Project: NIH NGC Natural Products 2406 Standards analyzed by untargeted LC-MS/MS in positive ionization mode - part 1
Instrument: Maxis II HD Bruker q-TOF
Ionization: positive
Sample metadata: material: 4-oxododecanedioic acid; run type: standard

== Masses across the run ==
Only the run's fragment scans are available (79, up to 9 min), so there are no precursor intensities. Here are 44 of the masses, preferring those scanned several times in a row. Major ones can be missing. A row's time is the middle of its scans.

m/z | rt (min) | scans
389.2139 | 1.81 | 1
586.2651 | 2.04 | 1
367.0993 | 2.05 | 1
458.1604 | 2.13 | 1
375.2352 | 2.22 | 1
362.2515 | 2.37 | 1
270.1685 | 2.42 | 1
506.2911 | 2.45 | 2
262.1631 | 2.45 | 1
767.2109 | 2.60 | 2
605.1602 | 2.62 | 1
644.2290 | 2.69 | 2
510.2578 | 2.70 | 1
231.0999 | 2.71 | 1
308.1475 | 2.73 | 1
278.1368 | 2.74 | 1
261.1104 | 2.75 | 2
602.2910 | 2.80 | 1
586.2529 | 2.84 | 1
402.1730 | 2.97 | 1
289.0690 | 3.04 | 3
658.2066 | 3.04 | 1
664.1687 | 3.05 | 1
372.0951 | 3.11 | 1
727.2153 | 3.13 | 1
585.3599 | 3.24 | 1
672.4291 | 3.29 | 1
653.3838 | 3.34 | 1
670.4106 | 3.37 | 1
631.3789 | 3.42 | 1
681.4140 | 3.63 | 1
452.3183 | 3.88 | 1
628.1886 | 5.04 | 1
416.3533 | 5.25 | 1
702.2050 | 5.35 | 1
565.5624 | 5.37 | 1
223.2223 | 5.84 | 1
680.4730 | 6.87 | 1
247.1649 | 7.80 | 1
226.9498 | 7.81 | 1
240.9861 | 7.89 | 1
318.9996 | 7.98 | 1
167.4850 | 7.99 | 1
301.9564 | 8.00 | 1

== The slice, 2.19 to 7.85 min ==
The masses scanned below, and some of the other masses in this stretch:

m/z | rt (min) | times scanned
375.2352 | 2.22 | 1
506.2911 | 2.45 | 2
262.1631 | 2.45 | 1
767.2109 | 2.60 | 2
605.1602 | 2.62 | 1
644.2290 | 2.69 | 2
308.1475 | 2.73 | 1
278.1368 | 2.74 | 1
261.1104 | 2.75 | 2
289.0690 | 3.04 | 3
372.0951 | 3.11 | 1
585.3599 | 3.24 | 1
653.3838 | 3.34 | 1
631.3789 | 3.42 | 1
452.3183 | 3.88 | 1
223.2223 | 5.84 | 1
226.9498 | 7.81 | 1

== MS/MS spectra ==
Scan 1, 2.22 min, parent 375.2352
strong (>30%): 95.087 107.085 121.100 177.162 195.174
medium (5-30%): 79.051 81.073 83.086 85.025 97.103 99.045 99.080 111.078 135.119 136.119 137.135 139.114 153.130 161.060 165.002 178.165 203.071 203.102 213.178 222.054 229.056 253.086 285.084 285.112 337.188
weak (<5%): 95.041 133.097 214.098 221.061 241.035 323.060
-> Likely formula C19H34O7 ([M+H]+, ion C19H35O7+).
Assigned peaks: m/z 203.071 C12H11O3+; m/z 195.174 C13H23O+; m/z 177.162 C13H21+; m/z 165.002 C4H5O7+; m/z 161.060 C10H9O2+; m/z 121.100 C9H13+; m/z 107.085 C8H11+; m/z 99.080 C6H11O+; m/z 99.045 C5H7O2+; m/z 97.103 C7H13+; m/z 95.087 C7H11+; m/z 83.086 C6H11+
Ranked candidates for C19H34O7 [M+H]+: CC1=C(CCC(C)OC2OC(CO)C(O)C(O)C2O)C(C)(C)CC(O)C1, p=41%; Tsangane L 3-glucoside, CC1=C(CCC(C)O)C(C)(C)CC(OC2OC(CO)C(O)C(O)C2O)C1, p=7%; CC(CCC1C(C)CC(=O)CC1(C)C)OC1OC(CO)C(O)C(O)C1O, p=5%; CC1=C(CCC(C)OC2OC(CO)C(O)C(O)C2O)C(C)(C)C(O)CC1, p=4%; something else, p=43%

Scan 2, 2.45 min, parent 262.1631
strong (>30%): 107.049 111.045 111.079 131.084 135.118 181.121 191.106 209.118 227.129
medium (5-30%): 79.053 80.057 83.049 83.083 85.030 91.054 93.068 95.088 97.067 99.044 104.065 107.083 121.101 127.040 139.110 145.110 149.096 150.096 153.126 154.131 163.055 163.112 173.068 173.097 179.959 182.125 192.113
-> Best ion formula, uncertain: C12H24NO5+. A better scan would help confirm this.
Assigned peaks: m/z 227.129 C12H19O4+; m/z 209.118 C12H17O3+; m/z 191.106 C12H15O2+; m/z 181.121 C11H17O2+; m/z 173.097 C12H13O+; m/z 163.112 C11H15O+; m/z 153.126 C10H17O+; m/z 149.096 C10H13O+; m/z 139.110 C9H15O+; m/z 135.118 C10H15+; m/z 131.084 C10H11+; m/z 127.040 C6H7O3+; m/z 121.101 C9H13+; m/z 111.079 C7H11O+; m/z 111.045 C6H7O2+; m/z 107.049 C7H7O+; m/z 99.044 C5H7O2+; m/z 91.054 C7H7+; m/z 85.030 C4H5O2+; m/z 83.049 C5H7O+; m/z 79.053 C6H7+

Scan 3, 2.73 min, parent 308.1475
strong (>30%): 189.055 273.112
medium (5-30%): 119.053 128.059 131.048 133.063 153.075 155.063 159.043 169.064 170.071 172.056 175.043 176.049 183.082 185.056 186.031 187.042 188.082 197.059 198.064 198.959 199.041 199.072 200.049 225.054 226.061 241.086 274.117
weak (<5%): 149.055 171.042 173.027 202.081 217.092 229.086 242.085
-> Best ion formula, uncertain: C16H22NO5+.
Assigned peaks: m/z 273.112 C16H17O4+; m/z 241.086 C15H13O3+; m/z 229.086 C14H13O3+; m/z 197.059 C13H9O2+; m/z 189.055 C11H9O3+; m/z 183.082 C13H11O+; m/z 169.064 C12H9O+; m/z 159.043 C10H7O2+; m/z 153.075 C5H13O5+; m/z 131.048 C9H7O+

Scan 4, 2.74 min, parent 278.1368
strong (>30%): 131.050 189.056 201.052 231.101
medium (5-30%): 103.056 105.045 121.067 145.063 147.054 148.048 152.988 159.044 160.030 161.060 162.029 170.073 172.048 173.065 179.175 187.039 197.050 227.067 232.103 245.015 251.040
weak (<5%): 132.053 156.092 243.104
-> Likely formula C15H19NO4 ([M+H]+, ion C15H20NO4+).
Assigned peaks: m/z 243.104 C15H15O3+; m/z 231.101 C14H15O3+; m/z 189.056 C11H9O3+; m/z 161.060 C10H9O2+; m/z 159.044 C10H7O2+; m/z 131.050 C9H7O+; m/z 121.067 C8H9O+

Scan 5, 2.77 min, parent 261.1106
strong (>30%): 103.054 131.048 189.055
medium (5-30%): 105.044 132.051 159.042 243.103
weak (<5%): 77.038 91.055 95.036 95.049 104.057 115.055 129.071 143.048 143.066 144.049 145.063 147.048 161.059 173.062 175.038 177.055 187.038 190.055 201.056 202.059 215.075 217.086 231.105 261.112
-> Likely formula C15H16O4 ([M+H]+, ion C15H17O4+). Likely class: Coumarins and derivatives.
Assigned peaks: m/z 261.112 C15H17O4+ precursor; m/z 243.103 C15H15O3+; m/z 189.055 C11H9O3+; m/z 159.042 C10H7O2+; m/z 131.048 C9H7O+; m/z 103.054 C8H7+; m/z 95.049 C6H7O+
Ranked candidates: Meranzin, COc1ccc2ccc(=O)oc2c1CC(O)C(C)(C)O as [M+H-H2O]+, p=13%; Isomeranzin, COc1ccc2ccc(=O)oc2c1CC(=O)C(C)C as [M+H]+, p=9%; Meranzin, COc1ccc2ccc(=O)oc2c1CC1OC1(C)C as [M+H]+, p=8%; something else, p=70%

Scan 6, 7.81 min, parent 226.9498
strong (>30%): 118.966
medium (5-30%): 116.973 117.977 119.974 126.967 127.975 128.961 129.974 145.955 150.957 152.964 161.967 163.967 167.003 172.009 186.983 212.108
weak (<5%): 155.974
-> Likely salt cluster ion. A better scan would help confirm this.

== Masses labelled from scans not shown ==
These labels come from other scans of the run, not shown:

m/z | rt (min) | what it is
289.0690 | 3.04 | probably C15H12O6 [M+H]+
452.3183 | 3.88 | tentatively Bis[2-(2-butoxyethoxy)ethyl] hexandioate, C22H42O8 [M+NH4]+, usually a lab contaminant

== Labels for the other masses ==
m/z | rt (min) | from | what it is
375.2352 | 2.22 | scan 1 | probably C19H34O7 [M+H]+
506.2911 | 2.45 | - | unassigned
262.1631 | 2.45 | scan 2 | tentatively C12H24NO5+
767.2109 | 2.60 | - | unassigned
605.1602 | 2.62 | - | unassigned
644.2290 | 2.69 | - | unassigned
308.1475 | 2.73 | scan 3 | tentatively C16H22NO5+
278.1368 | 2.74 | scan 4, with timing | probably [M+NH4]+ of the molecule that gives 261.1104 (C15H16O4)
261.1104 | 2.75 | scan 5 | probably C15H16O4 [M+H]+
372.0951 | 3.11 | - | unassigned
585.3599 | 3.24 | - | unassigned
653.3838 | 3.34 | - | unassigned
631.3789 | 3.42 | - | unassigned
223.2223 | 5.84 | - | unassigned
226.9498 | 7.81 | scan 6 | probably a salt cluster ion

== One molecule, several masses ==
- At 2.75 min, 2 masses probably come from one molecule, C15H16O4: 261.1104 [M+H]+ and 278.1368 [M+NH4]+.